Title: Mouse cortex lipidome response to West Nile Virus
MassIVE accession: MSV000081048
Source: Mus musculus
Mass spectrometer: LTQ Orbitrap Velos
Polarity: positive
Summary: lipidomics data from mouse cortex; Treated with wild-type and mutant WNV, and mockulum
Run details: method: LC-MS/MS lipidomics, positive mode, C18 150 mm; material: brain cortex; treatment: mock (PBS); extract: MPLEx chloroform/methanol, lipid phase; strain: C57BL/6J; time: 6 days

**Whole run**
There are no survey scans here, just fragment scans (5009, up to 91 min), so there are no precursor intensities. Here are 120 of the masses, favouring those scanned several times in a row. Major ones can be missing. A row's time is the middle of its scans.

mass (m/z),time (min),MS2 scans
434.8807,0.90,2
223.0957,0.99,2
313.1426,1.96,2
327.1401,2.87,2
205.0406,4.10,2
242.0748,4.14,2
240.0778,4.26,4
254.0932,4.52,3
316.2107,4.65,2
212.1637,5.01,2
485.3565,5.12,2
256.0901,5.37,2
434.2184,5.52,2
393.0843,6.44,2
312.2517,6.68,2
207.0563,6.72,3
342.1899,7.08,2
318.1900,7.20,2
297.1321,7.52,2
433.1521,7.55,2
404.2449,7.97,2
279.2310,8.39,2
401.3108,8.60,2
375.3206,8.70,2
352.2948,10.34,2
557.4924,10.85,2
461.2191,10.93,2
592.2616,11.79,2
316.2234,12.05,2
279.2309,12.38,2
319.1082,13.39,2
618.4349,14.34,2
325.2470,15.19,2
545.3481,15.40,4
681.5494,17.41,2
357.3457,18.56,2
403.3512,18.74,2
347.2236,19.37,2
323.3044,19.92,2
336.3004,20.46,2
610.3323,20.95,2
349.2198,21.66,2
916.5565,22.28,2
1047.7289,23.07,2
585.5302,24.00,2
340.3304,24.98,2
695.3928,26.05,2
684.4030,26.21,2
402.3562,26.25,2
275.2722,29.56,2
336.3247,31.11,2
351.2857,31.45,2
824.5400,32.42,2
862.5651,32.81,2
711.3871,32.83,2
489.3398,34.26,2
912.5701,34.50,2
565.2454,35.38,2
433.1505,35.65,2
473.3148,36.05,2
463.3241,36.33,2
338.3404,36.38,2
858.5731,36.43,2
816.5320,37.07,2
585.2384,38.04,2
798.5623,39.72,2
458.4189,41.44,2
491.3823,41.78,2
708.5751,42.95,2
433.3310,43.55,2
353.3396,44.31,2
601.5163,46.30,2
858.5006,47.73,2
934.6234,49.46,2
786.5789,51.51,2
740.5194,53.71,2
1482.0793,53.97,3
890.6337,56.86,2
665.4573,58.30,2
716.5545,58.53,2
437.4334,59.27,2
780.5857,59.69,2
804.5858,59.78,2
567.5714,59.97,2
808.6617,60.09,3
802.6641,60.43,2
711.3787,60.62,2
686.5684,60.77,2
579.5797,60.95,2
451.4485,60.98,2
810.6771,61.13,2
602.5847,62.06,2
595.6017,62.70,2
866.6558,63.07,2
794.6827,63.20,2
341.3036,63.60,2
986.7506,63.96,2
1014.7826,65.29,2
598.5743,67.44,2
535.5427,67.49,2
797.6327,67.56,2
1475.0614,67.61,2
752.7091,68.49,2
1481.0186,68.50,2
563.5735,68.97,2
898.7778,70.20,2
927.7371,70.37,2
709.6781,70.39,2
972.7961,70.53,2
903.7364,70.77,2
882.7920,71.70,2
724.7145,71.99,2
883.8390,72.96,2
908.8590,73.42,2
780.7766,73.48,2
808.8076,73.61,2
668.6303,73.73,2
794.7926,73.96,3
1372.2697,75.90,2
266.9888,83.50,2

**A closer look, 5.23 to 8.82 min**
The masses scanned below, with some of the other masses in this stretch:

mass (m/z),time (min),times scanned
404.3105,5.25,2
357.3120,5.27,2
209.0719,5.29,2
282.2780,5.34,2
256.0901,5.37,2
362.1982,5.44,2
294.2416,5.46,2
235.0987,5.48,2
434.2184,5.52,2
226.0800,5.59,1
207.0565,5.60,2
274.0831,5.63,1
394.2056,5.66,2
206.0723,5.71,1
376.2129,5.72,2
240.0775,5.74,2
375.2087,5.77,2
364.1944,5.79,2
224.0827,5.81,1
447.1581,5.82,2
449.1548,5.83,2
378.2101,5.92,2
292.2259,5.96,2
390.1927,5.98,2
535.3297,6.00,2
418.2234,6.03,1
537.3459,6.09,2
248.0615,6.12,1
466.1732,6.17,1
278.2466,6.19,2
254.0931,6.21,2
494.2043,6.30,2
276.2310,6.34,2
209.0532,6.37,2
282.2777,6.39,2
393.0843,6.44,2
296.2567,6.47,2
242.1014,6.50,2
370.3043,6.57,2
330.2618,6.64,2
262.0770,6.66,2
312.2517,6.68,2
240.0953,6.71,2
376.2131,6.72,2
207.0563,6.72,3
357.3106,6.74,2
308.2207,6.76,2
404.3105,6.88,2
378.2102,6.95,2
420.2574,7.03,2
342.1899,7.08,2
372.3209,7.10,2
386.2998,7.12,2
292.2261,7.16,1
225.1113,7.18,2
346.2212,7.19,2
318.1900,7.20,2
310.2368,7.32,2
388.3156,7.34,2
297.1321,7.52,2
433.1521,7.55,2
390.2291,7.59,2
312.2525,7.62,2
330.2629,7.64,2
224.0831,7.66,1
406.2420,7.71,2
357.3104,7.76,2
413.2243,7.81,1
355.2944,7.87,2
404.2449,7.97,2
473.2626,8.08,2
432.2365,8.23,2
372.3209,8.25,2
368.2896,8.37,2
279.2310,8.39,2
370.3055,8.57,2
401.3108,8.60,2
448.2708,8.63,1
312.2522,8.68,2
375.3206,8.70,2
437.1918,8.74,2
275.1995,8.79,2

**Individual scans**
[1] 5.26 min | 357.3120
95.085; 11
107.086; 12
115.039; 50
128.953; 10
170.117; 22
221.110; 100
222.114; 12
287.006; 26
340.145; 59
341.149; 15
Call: By mass alone: 115.039 C5H7O3+, 107.086 C8H11+, 95.085 C7H11+. No confident formula. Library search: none.

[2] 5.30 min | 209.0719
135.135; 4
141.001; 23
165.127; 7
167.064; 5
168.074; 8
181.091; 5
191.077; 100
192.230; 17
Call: Composition C12H14ClO+; not identified further. A better scan would help confirm this. Some main peaks are unassigned, so the spectrum may be mixed.

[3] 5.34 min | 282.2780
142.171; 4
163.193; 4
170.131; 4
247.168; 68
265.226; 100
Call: Tentative composition C18H36NO+. Some main peaks are unassigned, so the spectrum may be mixed.

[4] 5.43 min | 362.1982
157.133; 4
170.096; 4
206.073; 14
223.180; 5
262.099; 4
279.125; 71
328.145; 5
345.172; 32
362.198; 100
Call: Losses from the precursor: NH3 to 345.172. Tentative formulas, best first: C20H29ClN3O+, score 0.55; C17H32NO5S+, score 0.26. If right, neutral C20H28ClN3O, [M+H]+. Assuming C20H29ClN3O+: fragment formulas: 345.172 C20H26ClN2O+, 279.125 C15H20ClN2O+, 262.099 C15H17ClNO+, 223.180 C13H23N2O+, 206.073 C12H13ClN+, 170.096 C12H12N+, 157.133 C8H17N2O+. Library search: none.

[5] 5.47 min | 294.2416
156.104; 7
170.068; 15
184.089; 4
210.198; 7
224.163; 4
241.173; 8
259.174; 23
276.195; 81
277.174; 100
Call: Composition C18H32NO2+; not identified further. A better scan would help confirm this. Some main peaks are unassigned, so the spectrum may be mixed.

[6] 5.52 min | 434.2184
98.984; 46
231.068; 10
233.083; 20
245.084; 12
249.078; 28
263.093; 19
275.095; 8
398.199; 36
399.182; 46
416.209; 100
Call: Losses from the precursor: H2O to 416.209, H2O + NH3 to 399.182, 2 H2O to 398.199. Tentative formulas, best first: C23H33ClN3O3+, score 0.58. If right, neutral C23H32ClN3O3, [M+H]+. Assuming C23H33ClN3O3+: assigned ions: 416.209 C23H31ClN3O2+, 399.182 C23H28ClN2O2+, 398.199 C23H29ClN3O+, 275.095 C15H16ClN2O+, 263.093 C14H16ClN2O+, 249.078 C13H14ClN2O+, 245.084 C14H14ClN2+, 233.083 C13H14ClN2+, 231.068 C13H12ClN2+, 98.984 CH4ClO3+. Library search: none.

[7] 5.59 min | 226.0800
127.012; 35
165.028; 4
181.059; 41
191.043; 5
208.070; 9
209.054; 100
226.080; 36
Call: Losses from the precursor: NH3 to 209.054, CH3NO to 181.059. No confident formula. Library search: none.

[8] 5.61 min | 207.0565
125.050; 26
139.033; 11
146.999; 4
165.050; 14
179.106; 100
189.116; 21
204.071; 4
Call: Composition C12H12ClO+; not identified further. A better scan would help confirm this. Some main peaks are unassigned, so the spectrum may be mixed.

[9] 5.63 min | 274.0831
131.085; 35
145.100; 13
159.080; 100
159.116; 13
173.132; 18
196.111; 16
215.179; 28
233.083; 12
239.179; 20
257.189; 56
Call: By mass alone: 131.085 C10H11+. No confident formula. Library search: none.

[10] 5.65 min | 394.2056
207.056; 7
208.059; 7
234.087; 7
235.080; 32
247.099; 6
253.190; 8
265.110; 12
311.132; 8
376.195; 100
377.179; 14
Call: Losses from the precursor: NH3 to 377.179, H2O to 376.195. No confident formula. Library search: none.

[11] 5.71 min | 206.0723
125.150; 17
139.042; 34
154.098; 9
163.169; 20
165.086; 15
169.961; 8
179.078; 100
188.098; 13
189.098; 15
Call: Composition C12H13ClN+; not identified further. A better scan would help confirm this. Some main peaks are unassigned, so the spectrum may be mixed.

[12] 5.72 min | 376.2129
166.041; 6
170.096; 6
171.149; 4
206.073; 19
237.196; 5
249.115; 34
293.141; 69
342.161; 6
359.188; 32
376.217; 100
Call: Losses from the precursor: NH3 to 359.188. Tentative formulas, best first: C21H31ClN3O+, score 0.63; C20H31N3O2P+, score 0.26. If right, neutral C21H30ClN3O, [M+H]+. Assuming C21H31ClN3O+: assigned ions: 359.188 C21H28ClN2O+, 293.141 C16H22ClN2O+, 249.115 C14H18ClN2+, 237.196 C14H25N2O+, 206.073 C12H13ClN+, 171.149 C9H19N2O+, 170.096 C12H12N+, 166.041 C9H9ClN+. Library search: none.

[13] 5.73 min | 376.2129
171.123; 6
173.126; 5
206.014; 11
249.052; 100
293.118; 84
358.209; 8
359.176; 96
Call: Tentative composition C21H31ClN3O+. A better scan would help confirm this.

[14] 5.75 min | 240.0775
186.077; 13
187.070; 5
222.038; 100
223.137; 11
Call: Composition C12H15ClNO2+; not identified further. A better scan would help confirm this. Some main peaks are unassigned, so the spectrum may be mixed.

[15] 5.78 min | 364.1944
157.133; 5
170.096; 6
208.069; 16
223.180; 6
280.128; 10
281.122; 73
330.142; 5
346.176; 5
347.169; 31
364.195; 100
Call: Losses from the precursor: NH3 to 347.169. By mass alone: 170.096 C12H12N+, 157.133 C8H17N2O+. Tentative formulas, best first: C15H27N5NaO4+, score 0.42. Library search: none.

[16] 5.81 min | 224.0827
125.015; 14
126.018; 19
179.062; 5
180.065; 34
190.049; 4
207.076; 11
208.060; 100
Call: Tentative composition C12H15ClNO+. Some main peaks are unassigned, so the spectrum may be mixed.

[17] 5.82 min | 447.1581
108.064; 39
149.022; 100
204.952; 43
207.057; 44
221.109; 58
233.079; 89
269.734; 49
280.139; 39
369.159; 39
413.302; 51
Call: Tentative composition C24H29Cl2N2O2+. Another ion of the same compound would help confirm this.

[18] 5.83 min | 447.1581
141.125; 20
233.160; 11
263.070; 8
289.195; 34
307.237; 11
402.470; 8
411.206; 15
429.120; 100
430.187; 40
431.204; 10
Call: Tentative composition C24H29Cl2N2O2+. Another ion of the same compound would help confirm this.

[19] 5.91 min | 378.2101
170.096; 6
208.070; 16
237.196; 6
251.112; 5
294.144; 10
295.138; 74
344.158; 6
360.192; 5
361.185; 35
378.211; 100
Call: Losses from the precursor: NH3 to 361.185. By mass alone: 170.096 C12H12N+. No confident formula. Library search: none.

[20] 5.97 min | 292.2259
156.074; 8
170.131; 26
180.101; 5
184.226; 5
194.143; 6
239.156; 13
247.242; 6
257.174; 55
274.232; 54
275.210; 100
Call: Tentative composition C18H30NO2+. Some main peaks are unassigned, so the spectrum may be mixed.

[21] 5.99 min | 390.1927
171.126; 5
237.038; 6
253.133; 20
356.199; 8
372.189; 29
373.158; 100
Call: Composition C21H29ClN3O2+; not identified further. A better scan would help confirm this.

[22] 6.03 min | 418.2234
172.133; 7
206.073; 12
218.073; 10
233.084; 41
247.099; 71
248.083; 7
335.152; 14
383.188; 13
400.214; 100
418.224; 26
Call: C23H33ClN3O2+; most likely C23H32ClN3O2 as [M+H]+. No structure assigned. (p = 0.73).
Assigned peaks:
172.133: C9H18NO2+
206.073: C12H13ClN+
218.073: C13H13ClN+
233.084: C13H14ClN2+
247.099: C14H16ClN2+
248.083: C14H15ClNO+
335.152: C18H24ClN2O2+ (loss of C5H9N)
383.188: C23H28ClN2O+ (loss of H2O + NH3)
400.214: C23H31ClN3O+ (loss of H2O)
418.224: precursor

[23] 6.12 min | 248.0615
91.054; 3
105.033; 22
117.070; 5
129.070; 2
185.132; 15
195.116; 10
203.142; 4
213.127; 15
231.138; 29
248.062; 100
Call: No confident formula. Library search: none.

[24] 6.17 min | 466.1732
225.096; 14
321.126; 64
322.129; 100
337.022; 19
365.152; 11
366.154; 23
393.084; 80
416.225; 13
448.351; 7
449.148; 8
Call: No confident formula. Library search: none.

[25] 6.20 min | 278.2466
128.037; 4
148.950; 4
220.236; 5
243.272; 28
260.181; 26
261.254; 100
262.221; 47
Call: Composition C18H32NO+; not identified further. A better scan would help confirm this. Some main peaks are unassigned, so the spectrum may be mixed.

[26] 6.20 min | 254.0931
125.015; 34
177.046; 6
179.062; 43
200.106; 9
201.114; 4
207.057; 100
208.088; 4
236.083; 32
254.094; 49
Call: [M+H]+ of C13H16ClNO2; best candidate, uncertain: 2-(2-chlorophenyl)-2-[hydroxy(methyl)amino]cyclohexan-1-one, CN(O)C1(c2ccccc2Cl)CCCCC1=O. (p = 0.56). Likely class: Benzene and substituted derivatives.
Chance of each structure for C13H16ClNO2 [M+H]+:
2-(2-chlorophenyl)-2-[hydroxy(methyl)amino]cyclohexan-1-one, CN(O)C1(c2ccccc2Cl)CCCCC1=O, p=56%
Cyclohexanone, 2-(2-chlorophenyl)-6-hydroxy-2-(methylamino), CNC1(c2ccccc2Cl)CCCC(O)C1=O, p=14%
other, p=30%
Assigned peaks:
125.015: C7H6Cl+
177.046: C11H10Cl+ (loss of C2H7NO2)
179.062: C11H12Cl+ (loss of C2H5NO2)
200.106: C13H14NO+
207.057: C12H12ClO+ (loss of CH5NO)
208.088: C12H15ClN+ (loss of CH2O2)
236.083: C13H15ClNO+ (loss of H2O)
254.094: precursor

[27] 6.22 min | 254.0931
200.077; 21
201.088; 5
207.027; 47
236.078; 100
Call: Composition C13H17ClNO2+; not identified further. A better scan would help confirm this. Some main peaks are unassigned, so the spectrum may be mixed.

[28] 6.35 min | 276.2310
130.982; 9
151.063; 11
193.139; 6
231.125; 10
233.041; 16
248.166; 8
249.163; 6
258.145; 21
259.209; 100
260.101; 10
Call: Composition C18H30NO+; not identified further. A better scan would help confirm this.

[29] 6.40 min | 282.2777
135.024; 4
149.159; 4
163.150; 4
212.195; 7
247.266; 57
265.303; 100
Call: Tentative composition C18H36NO+. Some main peaks are unassigned, so the spectrum may be mixed.

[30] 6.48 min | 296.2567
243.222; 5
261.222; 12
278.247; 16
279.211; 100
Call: Composition C18H34NO2+; not identified further. A better scan would help confirm this. Some main peaks are unassigned, so the spectrum may be mixed.

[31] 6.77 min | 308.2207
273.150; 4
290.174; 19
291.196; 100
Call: Composition C18H30NO3+; not identified further. (p = 1.00).
Assigned peaks:
291.196: C18H27O3+ (loss of NH3)

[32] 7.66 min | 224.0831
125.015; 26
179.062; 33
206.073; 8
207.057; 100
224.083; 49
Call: Composition C12H15ClNO+; not identified further. (p = 1.00). Likely class: Benzene and substituted derivatives.
Assigned peaks:
125.015: C7H6Cl+ (loss of C5H9NO)
179.062: C11H12Cl+ (loss of CH3NO)
206.073: C12H13ClN+ (loss of H2O)
207.057: C12H12ClO+ (loss of NH3)
224.083: precursor

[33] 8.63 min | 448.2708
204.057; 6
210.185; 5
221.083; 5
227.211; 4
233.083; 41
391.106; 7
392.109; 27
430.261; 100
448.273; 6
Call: Tentative composition C25H39ClN3O2+. (p = 0.59).
Assigned peaks:
204.057: C12H11ClN+
210.185: C13H24NO+
221.083: C12H14ClN2+
227.211: C13H27N2O+
233.083: C13H14ClN2+
430.261: C25H37ClN3O+ (loss of H2O)
448.273: precursor

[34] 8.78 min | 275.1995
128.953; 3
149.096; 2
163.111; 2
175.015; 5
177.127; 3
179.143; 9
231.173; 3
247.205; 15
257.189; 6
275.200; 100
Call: Composition C18H27O2+; not identified further. (p = 0.99).
Assigned peaks:
149.096: C10H13O+
163.111: C11H15O+
177.127: C12H17O+ (loss of C6H10O)
179.143: C12H19O+ (loss of C6H8O)
231.173: C16H23O+ (loss of C2H4O)
247.205: C17H27O+ (loss of CO)
257.189: C18H25O+ (loss of H2O)
275.200: precursor

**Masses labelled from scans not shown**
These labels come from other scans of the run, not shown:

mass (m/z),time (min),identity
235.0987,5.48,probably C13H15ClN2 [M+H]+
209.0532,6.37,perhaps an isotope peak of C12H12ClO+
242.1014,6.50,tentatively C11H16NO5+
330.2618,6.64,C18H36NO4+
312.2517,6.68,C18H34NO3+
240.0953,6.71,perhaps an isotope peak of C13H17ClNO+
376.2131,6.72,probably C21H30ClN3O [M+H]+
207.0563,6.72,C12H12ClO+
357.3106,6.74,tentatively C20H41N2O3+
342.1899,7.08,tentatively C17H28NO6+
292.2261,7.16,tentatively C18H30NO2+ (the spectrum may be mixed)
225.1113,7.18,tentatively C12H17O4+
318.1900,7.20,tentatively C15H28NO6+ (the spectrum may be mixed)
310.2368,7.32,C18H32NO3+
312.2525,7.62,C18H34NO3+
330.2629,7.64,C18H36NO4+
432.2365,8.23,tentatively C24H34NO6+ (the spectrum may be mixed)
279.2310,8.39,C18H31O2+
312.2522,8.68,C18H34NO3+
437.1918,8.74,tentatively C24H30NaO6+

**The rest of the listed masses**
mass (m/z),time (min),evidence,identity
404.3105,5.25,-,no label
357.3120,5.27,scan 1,no label
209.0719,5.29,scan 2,probably C12H14ClO+ (the spectrum may be mixed)
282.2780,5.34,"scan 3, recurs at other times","tentatively C18H36NO+ (the spectrum may be mixed) (perhaps background, or a peak's tail)"
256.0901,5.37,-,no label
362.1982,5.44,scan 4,no label
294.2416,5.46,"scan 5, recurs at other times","probably C18H32NO2+ (the spectrum may be mixed) (perhaps background, or a peak's tail)"
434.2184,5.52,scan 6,no label
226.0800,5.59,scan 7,no label
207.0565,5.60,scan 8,probably C12H12ClO+ (the spectrum may be mixed)
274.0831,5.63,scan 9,no label
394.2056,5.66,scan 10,no label
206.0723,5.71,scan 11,probably C12H13ClN+ (the spectrum may be mixed)
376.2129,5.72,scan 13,tentatively C21H31ClN3O+
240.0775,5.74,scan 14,probably C12H15ClNO2+ (the spectrum may be mixed)
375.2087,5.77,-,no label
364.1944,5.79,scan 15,no label
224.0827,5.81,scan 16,tentatively C12H15ClNO+ (the spectrum may be mixed)
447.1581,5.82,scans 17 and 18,tentatively C24H29Cl2N2O2+
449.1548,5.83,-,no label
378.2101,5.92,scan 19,no label
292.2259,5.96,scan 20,tentatively C18H30NO2+ (the spectrum may be mixed)
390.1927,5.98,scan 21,probably C21H29ClN3O2+
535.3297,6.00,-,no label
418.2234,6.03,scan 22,probably C23H32ClN3O2 [M+H]+
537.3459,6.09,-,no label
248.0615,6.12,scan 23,no label
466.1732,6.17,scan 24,no label
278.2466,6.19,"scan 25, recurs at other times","probably C18H32NO+ (the spectrum may be mixed) (perhaps background, or a peak's tail)"
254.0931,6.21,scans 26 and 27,"tentatively 2-(2-chlorophenyl)-2-[hydroxy(methyl)amino]cyclohexan-1-one, C13H16ClNO2 [M+H]+"
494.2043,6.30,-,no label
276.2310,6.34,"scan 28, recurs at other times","probably C18H30NO+ (perhaps background, or a peak's tail)"
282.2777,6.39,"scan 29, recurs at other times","tentatively C18H36NO+ (the spectrum may be mixed) (perhaps background, or a peak's tail)"
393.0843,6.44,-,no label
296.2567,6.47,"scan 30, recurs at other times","probably C18H34NO2+ (the spectrum may be mixed) (perhaps background, or a peak's tail)"
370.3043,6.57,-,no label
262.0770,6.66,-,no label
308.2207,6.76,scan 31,C18H30NO3+
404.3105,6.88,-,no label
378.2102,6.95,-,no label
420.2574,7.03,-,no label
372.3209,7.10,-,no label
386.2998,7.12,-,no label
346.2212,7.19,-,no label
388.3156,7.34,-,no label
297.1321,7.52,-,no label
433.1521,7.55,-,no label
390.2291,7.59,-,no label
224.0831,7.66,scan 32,C12H15ClNO+
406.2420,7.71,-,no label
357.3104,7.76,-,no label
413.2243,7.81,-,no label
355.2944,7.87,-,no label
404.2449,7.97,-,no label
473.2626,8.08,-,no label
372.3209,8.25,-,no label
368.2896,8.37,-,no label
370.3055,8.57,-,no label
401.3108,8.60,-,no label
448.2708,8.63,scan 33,tentatively C25H39ClN3O2+
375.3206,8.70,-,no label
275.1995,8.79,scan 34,C18H27O2+